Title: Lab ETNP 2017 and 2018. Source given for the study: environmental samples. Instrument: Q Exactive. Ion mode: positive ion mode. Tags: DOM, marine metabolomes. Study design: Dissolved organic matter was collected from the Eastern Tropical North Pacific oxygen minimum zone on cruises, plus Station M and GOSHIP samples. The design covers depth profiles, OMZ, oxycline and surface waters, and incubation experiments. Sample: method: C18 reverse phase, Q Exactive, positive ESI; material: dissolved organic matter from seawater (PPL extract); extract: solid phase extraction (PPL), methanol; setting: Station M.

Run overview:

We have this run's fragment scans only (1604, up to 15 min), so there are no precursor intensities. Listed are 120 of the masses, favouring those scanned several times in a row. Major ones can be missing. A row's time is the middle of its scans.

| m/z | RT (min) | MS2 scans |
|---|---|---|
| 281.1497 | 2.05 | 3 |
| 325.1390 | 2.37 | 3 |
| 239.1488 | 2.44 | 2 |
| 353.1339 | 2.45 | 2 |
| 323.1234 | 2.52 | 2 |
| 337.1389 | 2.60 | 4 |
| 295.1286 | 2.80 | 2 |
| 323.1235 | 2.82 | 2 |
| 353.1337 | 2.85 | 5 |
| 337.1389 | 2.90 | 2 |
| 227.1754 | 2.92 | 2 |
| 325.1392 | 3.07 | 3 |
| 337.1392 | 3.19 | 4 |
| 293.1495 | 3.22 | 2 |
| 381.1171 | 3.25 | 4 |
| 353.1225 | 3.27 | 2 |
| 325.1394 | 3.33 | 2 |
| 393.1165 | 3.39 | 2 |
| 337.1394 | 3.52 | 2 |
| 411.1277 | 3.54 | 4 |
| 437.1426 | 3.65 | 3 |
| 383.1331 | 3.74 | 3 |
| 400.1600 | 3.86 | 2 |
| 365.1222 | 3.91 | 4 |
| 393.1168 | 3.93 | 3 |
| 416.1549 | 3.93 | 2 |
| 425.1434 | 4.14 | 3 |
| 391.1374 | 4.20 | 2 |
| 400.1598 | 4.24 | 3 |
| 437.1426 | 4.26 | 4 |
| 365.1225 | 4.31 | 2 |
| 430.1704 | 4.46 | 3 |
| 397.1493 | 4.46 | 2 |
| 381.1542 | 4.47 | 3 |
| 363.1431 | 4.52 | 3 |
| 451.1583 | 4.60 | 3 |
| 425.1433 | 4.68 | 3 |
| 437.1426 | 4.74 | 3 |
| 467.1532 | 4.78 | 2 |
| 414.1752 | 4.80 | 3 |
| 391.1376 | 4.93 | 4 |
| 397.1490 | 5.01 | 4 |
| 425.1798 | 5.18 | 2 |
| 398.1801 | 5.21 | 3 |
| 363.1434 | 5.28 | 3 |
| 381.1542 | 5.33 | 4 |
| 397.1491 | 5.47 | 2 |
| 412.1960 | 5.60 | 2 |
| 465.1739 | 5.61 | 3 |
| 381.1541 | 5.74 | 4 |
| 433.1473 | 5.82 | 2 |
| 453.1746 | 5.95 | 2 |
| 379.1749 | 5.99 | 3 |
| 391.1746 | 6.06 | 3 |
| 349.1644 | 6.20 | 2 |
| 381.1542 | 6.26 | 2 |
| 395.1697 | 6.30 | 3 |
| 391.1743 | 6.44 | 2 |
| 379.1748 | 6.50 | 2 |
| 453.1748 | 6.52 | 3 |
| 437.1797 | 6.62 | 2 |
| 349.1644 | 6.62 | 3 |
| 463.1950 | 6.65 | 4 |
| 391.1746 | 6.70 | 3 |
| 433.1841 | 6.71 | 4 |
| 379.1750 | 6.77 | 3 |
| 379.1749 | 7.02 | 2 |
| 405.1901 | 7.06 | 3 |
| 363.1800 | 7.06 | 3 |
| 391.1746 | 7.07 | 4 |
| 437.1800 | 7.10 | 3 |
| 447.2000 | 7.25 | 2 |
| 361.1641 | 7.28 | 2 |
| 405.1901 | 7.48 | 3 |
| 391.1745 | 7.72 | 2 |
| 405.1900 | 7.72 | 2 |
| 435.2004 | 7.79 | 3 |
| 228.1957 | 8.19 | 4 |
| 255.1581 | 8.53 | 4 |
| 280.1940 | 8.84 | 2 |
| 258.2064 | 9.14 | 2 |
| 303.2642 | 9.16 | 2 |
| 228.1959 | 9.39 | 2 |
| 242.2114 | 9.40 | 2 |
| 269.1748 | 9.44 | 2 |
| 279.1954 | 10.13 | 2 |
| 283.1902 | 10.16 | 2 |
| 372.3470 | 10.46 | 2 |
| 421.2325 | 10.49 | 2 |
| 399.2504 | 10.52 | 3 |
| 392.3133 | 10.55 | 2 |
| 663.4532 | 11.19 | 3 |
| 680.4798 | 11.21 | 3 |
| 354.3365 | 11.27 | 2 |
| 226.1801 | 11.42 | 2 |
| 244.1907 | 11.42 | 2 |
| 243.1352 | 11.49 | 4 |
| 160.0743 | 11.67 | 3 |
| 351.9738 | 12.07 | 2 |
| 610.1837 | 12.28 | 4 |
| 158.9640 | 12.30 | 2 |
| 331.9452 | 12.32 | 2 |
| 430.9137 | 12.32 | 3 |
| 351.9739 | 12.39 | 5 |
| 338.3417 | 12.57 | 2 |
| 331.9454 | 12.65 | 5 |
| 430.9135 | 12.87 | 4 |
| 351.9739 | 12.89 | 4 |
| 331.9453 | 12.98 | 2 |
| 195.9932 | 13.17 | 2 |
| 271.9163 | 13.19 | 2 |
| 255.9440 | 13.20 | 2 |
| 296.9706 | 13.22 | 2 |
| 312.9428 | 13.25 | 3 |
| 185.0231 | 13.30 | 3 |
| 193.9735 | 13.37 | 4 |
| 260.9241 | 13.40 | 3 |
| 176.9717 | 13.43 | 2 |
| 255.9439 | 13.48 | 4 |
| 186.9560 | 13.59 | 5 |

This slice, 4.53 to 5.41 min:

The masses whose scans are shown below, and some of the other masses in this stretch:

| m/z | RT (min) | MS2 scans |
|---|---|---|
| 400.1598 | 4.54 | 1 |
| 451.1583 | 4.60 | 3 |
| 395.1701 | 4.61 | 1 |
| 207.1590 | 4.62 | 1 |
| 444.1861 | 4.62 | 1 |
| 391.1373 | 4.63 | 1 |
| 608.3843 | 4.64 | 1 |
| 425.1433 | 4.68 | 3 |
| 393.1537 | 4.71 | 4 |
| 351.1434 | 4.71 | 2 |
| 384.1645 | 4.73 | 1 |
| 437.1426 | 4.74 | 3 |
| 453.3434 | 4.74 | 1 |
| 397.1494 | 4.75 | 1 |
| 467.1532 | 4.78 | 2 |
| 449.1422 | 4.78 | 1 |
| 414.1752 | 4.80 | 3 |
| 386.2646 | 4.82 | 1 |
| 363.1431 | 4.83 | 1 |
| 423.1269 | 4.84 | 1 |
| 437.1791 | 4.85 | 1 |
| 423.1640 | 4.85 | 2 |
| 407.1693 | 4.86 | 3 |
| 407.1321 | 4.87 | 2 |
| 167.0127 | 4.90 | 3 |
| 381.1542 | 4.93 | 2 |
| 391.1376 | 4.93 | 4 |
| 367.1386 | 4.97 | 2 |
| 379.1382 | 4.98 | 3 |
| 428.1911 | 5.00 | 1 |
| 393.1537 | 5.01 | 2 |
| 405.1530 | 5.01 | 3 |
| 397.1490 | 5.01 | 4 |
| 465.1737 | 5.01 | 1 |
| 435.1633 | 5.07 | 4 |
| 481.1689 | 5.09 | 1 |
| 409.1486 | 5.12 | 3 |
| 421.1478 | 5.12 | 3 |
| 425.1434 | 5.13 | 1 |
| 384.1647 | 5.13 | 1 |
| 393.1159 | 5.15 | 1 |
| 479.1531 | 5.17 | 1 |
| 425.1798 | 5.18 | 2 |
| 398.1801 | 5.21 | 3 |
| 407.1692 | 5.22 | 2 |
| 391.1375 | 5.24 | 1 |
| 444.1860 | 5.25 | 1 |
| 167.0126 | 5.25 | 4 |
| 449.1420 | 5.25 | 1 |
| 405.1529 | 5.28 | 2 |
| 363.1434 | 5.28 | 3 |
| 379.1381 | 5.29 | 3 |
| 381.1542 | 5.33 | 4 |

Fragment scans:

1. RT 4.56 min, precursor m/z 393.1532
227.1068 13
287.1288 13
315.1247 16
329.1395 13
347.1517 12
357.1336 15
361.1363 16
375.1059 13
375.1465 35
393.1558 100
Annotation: Ion C20H25O8+, likely [M+H]+ of C20H24O8; structure open.
Assigned peaks: m/z 393.1558 C20H25O8+ (precursor); m/z 357.1336 C20H21O6+ loss of 2 H2O; m/z 329.1395 C19H21O5+ loss of CH2O2 + H2O; m/z 287.1288 C17H19O4+; m/z 227.1068 C15H15O2+

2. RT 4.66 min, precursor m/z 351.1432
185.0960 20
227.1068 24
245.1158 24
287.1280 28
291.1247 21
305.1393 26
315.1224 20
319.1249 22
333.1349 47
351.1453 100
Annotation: Ion C18H23O7+, likely [M+H]+ of C18H22O7; structure open.
Candidates for C18H22O7 [M+H]+, with the chance of each: CC1C(=O)OC2CC34C5CC(C(C)(C)C)C3C(=O)OC4(C(=O)O5)C21O: 0.06; CC(O)C1OC(=O)C=C2C3(C)CC(O)CC4(C)C(=O)OC(C43)C3OC213 (in silico): 0.05; CC(O)C1OC(=O)C=C2C3(C)C(O)CCC4(C)C(=O)OC(C43)C3OC213: 0.05; CCc1oc(=O)cc2c1CC1OC(=O)C3(C)C(O)C(O)C(O)C2(C)C13: 0.04; other: 0.80
Assigned peaks: m/z 351.1453 C18H23O7+ (precursor); m/z 315.1224 C18H19O5+ loss of 2 H2O; m/z 305.1393 C17H21O5+ loss of CH2O2; m/z 287.1280 C17H19O4+ loss of CH2O2 + H2O; m/z 227.1068 C15H15O2+; m/z 185.0960 C13H13O+

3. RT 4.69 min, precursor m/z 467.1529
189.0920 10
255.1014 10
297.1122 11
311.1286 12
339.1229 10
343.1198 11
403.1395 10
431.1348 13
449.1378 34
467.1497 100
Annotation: No formula scored well. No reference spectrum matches.

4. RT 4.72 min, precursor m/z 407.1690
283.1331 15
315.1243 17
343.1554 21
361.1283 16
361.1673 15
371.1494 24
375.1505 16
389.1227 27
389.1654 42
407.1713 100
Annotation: Ion C21H27O8+, likely [M+H]+ of C21H26O8; structure open.

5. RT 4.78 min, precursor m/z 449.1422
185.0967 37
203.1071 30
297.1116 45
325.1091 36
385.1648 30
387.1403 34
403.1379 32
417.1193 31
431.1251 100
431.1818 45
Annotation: Precursor loses CH2O2 to 403.1379. No formula scored well. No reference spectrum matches.

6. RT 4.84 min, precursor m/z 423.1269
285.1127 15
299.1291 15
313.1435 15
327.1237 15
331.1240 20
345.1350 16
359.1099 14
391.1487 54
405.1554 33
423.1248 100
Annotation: Precursor loses CH2O2 + H2O to 359.1099. No formula scored well. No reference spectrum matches.

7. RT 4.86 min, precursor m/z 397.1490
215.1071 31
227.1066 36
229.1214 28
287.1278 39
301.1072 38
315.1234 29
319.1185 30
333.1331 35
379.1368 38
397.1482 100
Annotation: Ion C19H25O9+, likely [M+H]+ of C19H24O9; structure open.
Candidates for C19H24O9 [M+H]+, with the chance of each: CC(O)(CO)C1OC(=O)C=C2C3(C)C(O)CC(O)C4(C)C(=O)OC(C43)C3OC231: 0.07; CC(CO)C1OC(=O)C=C2C3(C)C(O)C(O)C(O)C4(C)C(=O)OC(C43)C3OC213 (in silico): 0.07; other: 0.86
Assigned peaks: m/z 397.1482 C19H25O9+ (precursor); m/z 333.1331 C18H21O6+ loss of CH2O2 + H2O; m/z 319.1185 C17H19O6+ loss of C2H6O3; m/z 315.1234 C18H19O5+; m/z 301.1072 C17H17O5+; m/z 287.1278 C17H19O4+; m/z 229.1214 C15H17O2+; m/z 227.1066 C15H15O2+; m/z 215.1071 C14H15O2+

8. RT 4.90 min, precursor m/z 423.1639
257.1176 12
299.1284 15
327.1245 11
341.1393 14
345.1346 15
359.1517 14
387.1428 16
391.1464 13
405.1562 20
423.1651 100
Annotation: Ion formula probably C21H27O9+.
Assigned peaks: m/z 423.1651 C21H27O9+ (precursor); m/z 387.1428 C21H23O7+ loss of 2 H2O; m/z 341.1393 C20H21O5+; m/z 299.1284 C18H19O4+; m/z 257.1176 C16H17O3+

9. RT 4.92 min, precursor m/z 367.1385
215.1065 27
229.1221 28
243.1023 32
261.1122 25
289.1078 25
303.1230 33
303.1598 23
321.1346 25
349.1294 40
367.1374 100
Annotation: Ion C18H23O8+, likely [M+H]+ of C18H22O8; structure open.
Assigned peaks: m/z 367.1374 C18H23O8+ (precursor); m/z 349.1294 C18H21O7+ loss of H2O; m/z 303.1230 C17H19O5+ loss of CH2O2 + H2O; m/z 289.1078 C16H17O5+ loss of C2H6O3; m/z 261.1122 C15H17O4+; m/z 243.1023 C15H15O3+; m/z 229.1221 C15H17O2+; m/z 215.1065 C14H15O2+

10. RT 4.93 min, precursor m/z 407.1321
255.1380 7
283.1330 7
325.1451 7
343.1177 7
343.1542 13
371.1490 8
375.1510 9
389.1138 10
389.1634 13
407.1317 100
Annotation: Ion formula probably C20H23O9+. Possibly formed in the source.
Assigned peaks: m/z 407.1317 C20H23O9+ (precursor); m/z 343.1177 C19H19O6+ loss of CH2O2 + H2O; m/z 283.1330 C18H19O3+; m/z 255.1380 C17H19O2+

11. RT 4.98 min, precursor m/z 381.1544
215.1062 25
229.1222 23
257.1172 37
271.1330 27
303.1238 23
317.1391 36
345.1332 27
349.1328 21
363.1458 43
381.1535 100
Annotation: Ion C19H25O8+, likely [M+H]+ of C19H24O8; structure open.
Assigned peaks: m/z 381.1535 C19H25O8+ (precursor); m/z 345.1332 C19H21O6+ loss of 2 H2O; m/z 317.1391 C18H21O5+ loss of CH2O2 + H2O; m/z 303.1238 C17H19O5+ loss of C2H6O3; m/z 271.1330 C17H19O3+; m/z 257.1172 C16H17O3+; m/z 229.1222 C15H17O2+; m/z 215.1062 C14H15O2+

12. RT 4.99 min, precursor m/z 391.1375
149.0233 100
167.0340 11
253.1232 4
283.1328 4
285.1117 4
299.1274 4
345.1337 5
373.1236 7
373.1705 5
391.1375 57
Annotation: Ion formula probably C20H23O8+. This ion alone may not settle the call.
Assigned peaks: m/z 391.1375 C20H23O8+ (precursor); m/z 345.1337 C19H21O6+ loss of CH2O2; m/z 299.1274 C18H19O4+ loss of C2H4O4; m/z 285.1117 C17H17O4+; m/z 167.0340 C8H7O4+; m/z 149.0233 C8H5O3+

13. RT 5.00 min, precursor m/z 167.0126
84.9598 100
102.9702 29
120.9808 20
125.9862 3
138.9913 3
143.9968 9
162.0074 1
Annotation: Reads as inorganic or metal-containing ion.

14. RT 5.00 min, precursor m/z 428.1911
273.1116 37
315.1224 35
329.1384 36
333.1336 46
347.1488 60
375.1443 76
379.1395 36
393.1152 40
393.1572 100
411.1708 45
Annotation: Ion formula C20H30NO9+; adduct and structure open.
Assigned peaks: m/z 379.1395 C19H23O8+; m/z 375.1443 C20H23O7+ loss of 2 H2O + NH3; m/z 347.1488 C19H23O6+; m/z 333.1336 C18H21O6+; m/z 329.1384 C19H21O5+; m/z 315.1224 C18H19O5+

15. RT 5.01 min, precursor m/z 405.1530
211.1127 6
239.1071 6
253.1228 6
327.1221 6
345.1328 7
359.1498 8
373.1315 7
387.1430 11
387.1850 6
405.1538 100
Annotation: Ion formula probably C21H25O8+. A better scan would help confirm this.
Assigned peaks: m/z 405.1538 C21H25O8+ (precursor); m/z 387.1430 C21H23O7+ loss of H2O; m/z 359.1498 C20H23O6+ loss of CH2O2; m/z 345.1328 C19H21O6+ loss of C2H4O2; m/z 327.1221 C19H19O5+ loss of C2H6O3; m/z 253.1228 C17H17O2+; m/z 239.1071 C16H15O2+; m/z 211.1127 C15H15O+

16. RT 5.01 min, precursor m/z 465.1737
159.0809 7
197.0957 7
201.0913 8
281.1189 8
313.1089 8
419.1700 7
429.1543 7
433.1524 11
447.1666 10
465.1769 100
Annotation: Ion formula probably C23H29O10+. A better scan would help confirm this.
Assigned peaks: m/z 465.1769 C23H29O10+ (precursor); m/z 429.1543 C23H25O8+ loss of 2 H2O; m/z 419.1700 C22H27O8+ loss of CH2O2; m/z 201.0913 C13H13O2+; m/z 197.0957 C14H13O+; m/z 159.0809 C11H11O+

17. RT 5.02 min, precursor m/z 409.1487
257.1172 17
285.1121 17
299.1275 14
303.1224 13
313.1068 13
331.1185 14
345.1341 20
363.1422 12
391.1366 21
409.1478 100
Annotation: Ion C20H25O9+, likely [M+H]+ of C20H24O9; structure open.
Assigned peaks: m/z 409.1478 C20H25O9+ (precursor); m/z 345.1341 C19H21O6+ loss of CH2O2 + H2O; m/z 331.1185 C18H19O6+ loss of C2H6O3; m/z 313.1068 C18H17O5+; m/z 303.1224 C17H19O5+; m/z 299.1275 C18H19O4+; m/z 285.1121 C17H17O4+; m/z 257.1172 C16H17O3+

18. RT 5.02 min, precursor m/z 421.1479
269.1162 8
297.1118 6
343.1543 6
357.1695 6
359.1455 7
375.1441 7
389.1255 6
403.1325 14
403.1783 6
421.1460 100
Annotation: No formula scored well. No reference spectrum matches.

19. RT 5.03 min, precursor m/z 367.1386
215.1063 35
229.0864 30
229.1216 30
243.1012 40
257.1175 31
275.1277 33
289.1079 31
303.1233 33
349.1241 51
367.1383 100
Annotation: Ion C18H23O8+, likely [M+H]+ of C18H22O8; structure open.
Assigned peaks: m/z 367.1383 C18H23O8+ (precursor); m/z 303.1233 C17H19O5+ loss of CH2O2 + H2O; m/z 289.1079 C16H17O5+ loss of C2H6O3; m/z 275.1277 C16H19O4+ loss of C2H4O4; m/z 257.1175 C16H17O3+; m/z 243.1012 C15H15O3+; m/z 229.1216 C15H17O2+; m/z 229.0864 C14H13O3+; m/z 215.1063 C14H15O2+

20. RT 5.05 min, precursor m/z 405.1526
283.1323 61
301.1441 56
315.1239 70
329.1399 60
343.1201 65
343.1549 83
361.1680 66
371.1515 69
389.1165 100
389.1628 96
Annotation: Ion formula probably C21H25O8+. A better scan would help confirm this.
Assigned peaks: m/z 343.1549 C20H23O5+ loss of CH2O3; m/z 301.1441 C18H21O4+; m/z 283.1323 C18H19O3+

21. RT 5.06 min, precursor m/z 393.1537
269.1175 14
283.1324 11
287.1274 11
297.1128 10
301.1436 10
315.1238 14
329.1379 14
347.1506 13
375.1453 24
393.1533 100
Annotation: Ion C20H25O8+, likely [M+H]+ of C20H24O8; structure open.
Assigned peaks: m/z 393.1533 C20H25O8+ (precursor); m/z 329.1379 C19H21O5+ loss of CH2O2 + H2O; m/z 315.1238 C18H19O5+ loss of C2H6O3; m/z 301.1436 C18H21O4+ loss of C2H4O4; m/z 297.1128 C18H17O4+; m/z 287.1274 C17H19O4+; m/z 283.1324 C18H19O3+; m/z 269.1175 C17H17O3+

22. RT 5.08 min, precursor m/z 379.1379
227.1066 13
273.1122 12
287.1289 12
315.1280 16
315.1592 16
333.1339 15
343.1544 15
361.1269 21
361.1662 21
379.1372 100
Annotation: Ion formula C19H23O8+; adduct and structure open.
Assigned peaks: m/z 379.1372 C19H23O8+ (precursor); m/z 333.1339 C18H21O6+ loss of CH2O2; m/z 273.1122 C16H17O4+; m/z 227.1066 C15H15O2+

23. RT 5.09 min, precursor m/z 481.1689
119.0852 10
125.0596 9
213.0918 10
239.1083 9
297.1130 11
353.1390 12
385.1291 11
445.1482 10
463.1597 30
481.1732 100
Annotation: Precursor loses H2O to 463.1597, 2 H2O to 445.1482. Small ions: 125.0596 C7H9O2+, 119.0852 C9H11+. Formula candidates: C22H26N4NaO7+, score 0.29. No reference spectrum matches.

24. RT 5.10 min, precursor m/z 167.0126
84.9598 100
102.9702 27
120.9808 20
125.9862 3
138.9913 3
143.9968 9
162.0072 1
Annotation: Reads as inorganic or metal-containing ion.

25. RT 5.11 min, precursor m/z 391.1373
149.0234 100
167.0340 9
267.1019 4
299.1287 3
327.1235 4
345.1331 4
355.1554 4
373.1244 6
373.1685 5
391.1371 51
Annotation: Ion formula probably C20H23O8+. Possibly formed in the source.
Assigned peaks: m/z 391.1371 C20H23O8+ (precursor); m/z 167.0340 C8H7O4+; m/z 149.0234 C8H5O3+

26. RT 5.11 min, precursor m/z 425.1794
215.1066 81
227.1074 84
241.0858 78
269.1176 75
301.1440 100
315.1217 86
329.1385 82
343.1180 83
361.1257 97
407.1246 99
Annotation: Ion formula probably C21H29O9+. A better scan would help confirm this.
Assigned peaks: m/z 343.1180 C19H19O6+; m/z 329.1385 C19H21O5+; m/z 315.1217 C18H19O5+; m/z 301.1440 C18H21O4+; m/z 227.1074 C15H15O2+; m/z 215.1066 C14H15O2+

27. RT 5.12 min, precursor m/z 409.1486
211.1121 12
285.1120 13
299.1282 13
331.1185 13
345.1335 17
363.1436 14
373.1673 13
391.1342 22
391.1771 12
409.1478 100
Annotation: Ion C20H25O9+, likely [M+H]+ of C20H24O9; structure open.
Assigned peaks: m/z 409.1478 C20H25O9+ (precursor); m/z 363.1436 C19H23O7+ loss of CH2O2; m/z 345.1335 C19H21O6+ loss of CH2O2 + H2O; m/z 331.1185 C18H19O6+ loss of C2H6O3; m/z 299.1282 C18H19O4+; m/z 285.1120 C17H17O4+; m/z 211.1121 C15H15O+

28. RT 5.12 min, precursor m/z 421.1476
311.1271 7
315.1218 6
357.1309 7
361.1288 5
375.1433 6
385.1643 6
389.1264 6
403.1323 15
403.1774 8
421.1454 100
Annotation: Precursor loses CH2O2 to 375.1433, CH2O2 + H2O to 357.1309. No formula scored well. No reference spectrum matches.

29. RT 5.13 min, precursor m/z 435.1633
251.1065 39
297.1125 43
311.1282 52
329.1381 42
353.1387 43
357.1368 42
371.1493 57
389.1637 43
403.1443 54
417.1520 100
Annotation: Precursor loses H2O to 417.1520. No formula scored well. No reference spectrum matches.

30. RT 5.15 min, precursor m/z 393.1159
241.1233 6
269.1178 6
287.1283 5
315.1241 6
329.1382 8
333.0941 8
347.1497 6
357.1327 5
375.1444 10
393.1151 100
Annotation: Precursor loses C2H4O2 to 333.0941. No formula scored well. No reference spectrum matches.

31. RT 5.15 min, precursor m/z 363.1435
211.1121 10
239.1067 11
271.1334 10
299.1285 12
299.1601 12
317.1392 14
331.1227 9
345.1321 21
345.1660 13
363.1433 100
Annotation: Ion C19H23O7+, likely [M+H]+ of C19H22O7; structure open.
Assigned peaks: m/z 363.1433 C19H23O7+ (precursor); m/z 345.1321 C19H21O6+ loss of H2O; m/z 317.1392 C18H21O5+ loss of CH2O2; m/z 299.1285 C18H19O4+ loss of CH2O2 + H2O; m/z 271.1334 C17H19O3+ loss of C2H4O4; m/z 239.1067 C16H15O2+; m/z 211.1121 C15H15O+

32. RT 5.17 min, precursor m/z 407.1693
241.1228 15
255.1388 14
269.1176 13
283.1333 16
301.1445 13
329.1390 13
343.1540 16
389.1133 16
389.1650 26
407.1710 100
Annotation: Ion C21H27O8+, likely [M+H]+ of C21H26O8; structure open.
Candidates for C21H26O8 [M+H]+, with the chance of each: Ailantinol A, COC(=O)C(C)C1CC(=O)OC2CC3C(C)=CC(=O)C(O)C3(C)C3C(=O)OCC213: 0.19; COC(=O)CC1C(C)C(=O)OC2CC3C(C)=CC(=O)C(O)C3(C)C3C(=O)OCC213: 0.04; other: 0.77
Assigned peaks: m/z 407.1710 C21H27O8+ (precursor); m/z 343.1540 C20H23O5+ loss of CH2O2 + H2O; m/z 329.1390 C19H21O5+ loss of C2H6O3; m/z 301.1445 C18H21O4+; m/z 283.1333 C18H19O3+; m/z 269.1176 C17H17O3+; m/z 255.1388 C17H19O2+; m/z 241.1228 C16H17O2+

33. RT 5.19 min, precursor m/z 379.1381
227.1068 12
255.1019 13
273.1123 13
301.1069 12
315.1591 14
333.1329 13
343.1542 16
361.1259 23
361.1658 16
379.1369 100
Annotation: Ion formula probably C19H23O8+.
Assigned peaks: m/z 379.1369 C19H23O8+ (precursor); m/z 333.1329 C18H21O6+ loss of CH2O2; m/z 301.1069 C17H17O5+ loss of C2H6O3; m/z 273.1123 C16H17O4+; m/z 255.1019 C16H15O3+; m/z 227.1068 C15H15O2+

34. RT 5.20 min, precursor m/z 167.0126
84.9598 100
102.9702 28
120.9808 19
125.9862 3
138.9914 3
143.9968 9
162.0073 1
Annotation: Reads as inorganic or metal-containing ion.

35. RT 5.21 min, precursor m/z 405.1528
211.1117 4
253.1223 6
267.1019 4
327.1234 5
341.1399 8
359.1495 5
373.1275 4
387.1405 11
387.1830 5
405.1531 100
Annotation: Ion formula probably C21H25O8+. A better scan would help confirm this.
Assigned peaks: m/z 405.1531 C21H25O8+ (precursor); m/z 373.1275 C20H21O7+ loss of CH4O; m/z 359.1495 C20H23O6+ loss of CH2O2; m/z 327.1234 C19H19O5+ loss of C2H6O3; m/z 267.1019 C17H15O3+; m/z 253.1223 C17H17O2+; m/z 211.1117 C15H15O+

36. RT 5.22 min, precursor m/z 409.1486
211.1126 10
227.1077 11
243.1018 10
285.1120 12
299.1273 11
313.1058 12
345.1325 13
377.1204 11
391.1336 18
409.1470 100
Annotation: Ion formula C20H25O9+; adduct and structure open.
Assigned peaks: m/z 409.1470 C20H25O9+ (precursor); m/z 345.1325 C19H21O6+ loss of CH2O2 + H2O; m/z 299.1273 C18H19O4+; m/z 285.1120 C17H17O4+; m/z 243.1018 C15H15O3+; m/z 227.1077 C15H15O2+; m/z 211.1126 C15H15O+

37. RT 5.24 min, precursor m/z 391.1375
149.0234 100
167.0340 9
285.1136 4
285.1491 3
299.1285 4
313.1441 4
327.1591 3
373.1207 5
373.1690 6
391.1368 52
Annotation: Ion formula probably C20H23O8+. This ion alone may not settle the call.
Assigned peaks: m/z 391.1368 C20H23O8+ (precursor); m/z 167.0340 C8H7O4+; m/z 149.0234 C8H5O3+

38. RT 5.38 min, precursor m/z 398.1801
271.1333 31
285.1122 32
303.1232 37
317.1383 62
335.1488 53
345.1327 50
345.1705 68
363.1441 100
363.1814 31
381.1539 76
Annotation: Ion C19H28NO8+, likely [M+NH4]+ of C19H24O8; structure open.
Assigned peaks: m/z 381.1539 C19H25O8+ loss of NH3; m/z 363.1441 C19H23O7+ loss of H2O + NH3; m/z 345.1327 C19H21O6+ loss of 2 H2O + NH3; m/z 335.1488 C18H23O6+ loss of CH5NO2; m/z 317.1383 C18H21O5+; m/z 303.1232 C17H19O5+; m/z 285.1122 C17H17O4+; m/z 271.1333 C17H19O3+

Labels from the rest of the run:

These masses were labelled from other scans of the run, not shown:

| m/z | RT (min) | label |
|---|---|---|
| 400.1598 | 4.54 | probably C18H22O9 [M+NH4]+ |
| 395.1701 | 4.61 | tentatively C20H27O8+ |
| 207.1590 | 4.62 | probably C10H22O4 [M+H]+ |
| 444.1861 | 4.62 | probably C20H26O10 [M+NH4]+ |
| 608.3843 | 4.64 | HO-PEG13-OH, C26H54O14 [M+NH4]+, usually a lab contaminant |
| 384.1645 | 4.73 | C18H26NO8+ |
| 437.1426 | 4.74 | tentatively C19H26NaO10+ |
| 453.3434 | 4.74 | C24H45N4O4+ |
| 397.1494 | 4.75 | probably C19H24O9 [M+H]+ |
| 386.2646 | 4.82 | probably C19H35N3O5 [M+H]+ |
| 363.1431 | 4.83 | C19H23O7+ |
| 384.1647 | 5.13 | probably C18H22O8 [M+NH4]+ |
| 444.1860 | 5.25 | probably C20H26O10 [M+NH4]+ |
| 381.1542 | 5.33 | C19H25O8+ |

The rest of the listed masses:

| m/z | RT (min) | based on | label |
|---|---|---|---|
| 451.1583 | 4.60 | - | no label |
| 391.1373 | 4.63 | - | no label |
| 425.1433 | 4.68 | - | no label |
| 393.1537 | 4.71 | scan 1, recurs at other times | probably C20H24O8 [M+H]+ (perhaps background, or a peak's tail) |
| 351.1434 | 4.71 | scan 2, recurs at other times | probably C18H22O7 [M+H]+ (perhaps background, or a peak's tail) |
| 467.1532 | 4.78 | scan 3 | no label |
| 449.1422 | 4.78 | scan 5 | no label |
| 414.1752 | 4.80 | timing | probably [M+NH4]+ of the molecule that gives 397.1494 (C19H24O9) |
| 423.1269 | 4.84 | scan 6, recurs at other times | no label (perhaps background, or a peak's tail) |
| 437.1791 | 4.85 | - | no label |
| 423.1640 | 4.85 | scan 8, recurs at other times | tentatively C21H27O9+ (perhaps background, or a peak's tail) |
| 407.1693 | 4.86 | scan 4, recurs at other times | probably C21H26O8 [M+H]+ (perhaps background, or a peak's tail) |
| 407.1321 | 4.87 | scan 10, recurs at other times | tentatively C20H23O9+ (perhaps background, or a peak's tail) |
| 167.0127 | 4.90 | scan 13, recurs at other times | probably an inorganic or metal-containing ion (perhaps background, or a peak's tail) |
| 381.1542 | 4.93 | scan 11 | probably C19H24O8 [M+H]+ |
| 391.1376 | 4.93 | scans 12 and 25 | tentatively C20H23O8+ |
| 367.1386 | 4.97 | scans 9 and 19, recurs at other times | probably C18H22O8 [M+H]+ (perhaps background, or a peak's tail) |
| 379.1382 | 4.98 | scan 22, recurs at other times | C19H23O8+ (perhaps background, or a peak's tail) |
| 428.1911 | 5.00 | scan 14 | C20H30NO9+ |
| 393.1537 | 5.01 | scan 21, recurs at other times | probably C20H24O8 [M+H]+ (perhaps background, or a peak's tail) |
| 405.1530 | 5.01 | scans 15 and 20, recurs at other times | tentatively C21H25O8+ (perhaps background, or a peak's tail) |
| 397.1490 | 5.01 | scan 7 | probably C19H24O9 [M+H]+ |
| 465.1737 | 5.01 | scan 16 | tentatively C23H29O10+ |
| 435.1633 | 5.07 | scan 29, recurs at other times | no label (perhaps background, or a peak's tail) |
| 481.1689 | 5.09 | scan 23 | no label |
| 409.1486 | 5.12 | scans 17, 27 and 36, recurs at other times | probably C20H24O9 [M+H]+ (perhaps background, or a peak's tail) |
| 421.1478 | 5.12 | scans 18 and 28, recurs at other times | no label (perhaps background, or a peak's tail) |
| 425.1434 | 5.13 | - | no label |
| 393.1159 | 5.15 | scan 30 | no label |
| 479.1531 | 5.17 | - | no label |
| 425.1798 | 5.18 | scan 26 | tentatively C21H29O9+ |
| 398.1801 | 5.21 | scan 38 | probably C19H24O8 [M+NH4]+ |
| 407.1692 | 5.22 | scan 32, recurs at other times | probably C21H26O8 [M+H]+ (perhaps background, or a peak's tail) |
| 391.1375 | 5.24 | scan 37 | tentatively C20H23O8+ |
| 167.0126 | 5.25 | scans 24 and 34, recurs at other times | probably an inorganic or metal-containing ion (perhaps background, or a peak's tail) |
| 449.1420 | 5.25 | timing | probably [M+Na]+ of the molecule that gives 444.1860 (C20H26O10) |
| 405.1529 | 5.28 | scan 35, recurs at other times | tentatively C21H25O8+ (perhaps background, or a peak's tail) |
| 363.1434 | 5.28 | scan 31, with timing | probably [M+H-H2O]+ of the molecule that gives 398.1801 (C19H24O8) |
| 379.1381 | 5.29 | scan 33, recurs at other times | tentatively C19H23O8+ (perhaps background, or a peak's tail) |

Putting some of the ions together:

- At 4.75 min, 2 masses probably come from one molecule, C19H24O9: 397.1494 [M+H]+ and 414.1752 [M+NH4]+.
- At 5.21 min, 2 masses probably come from one molecule, C19H24O8: 398.1801 [M+NH4]+ and 363.1434 [M+H-H2O]+.
- At 5.25 min, 2 masses probably come from one molecule, C20H26O10: 444.1860 [M+NH4]+ and 449.1420 [M+Na]+.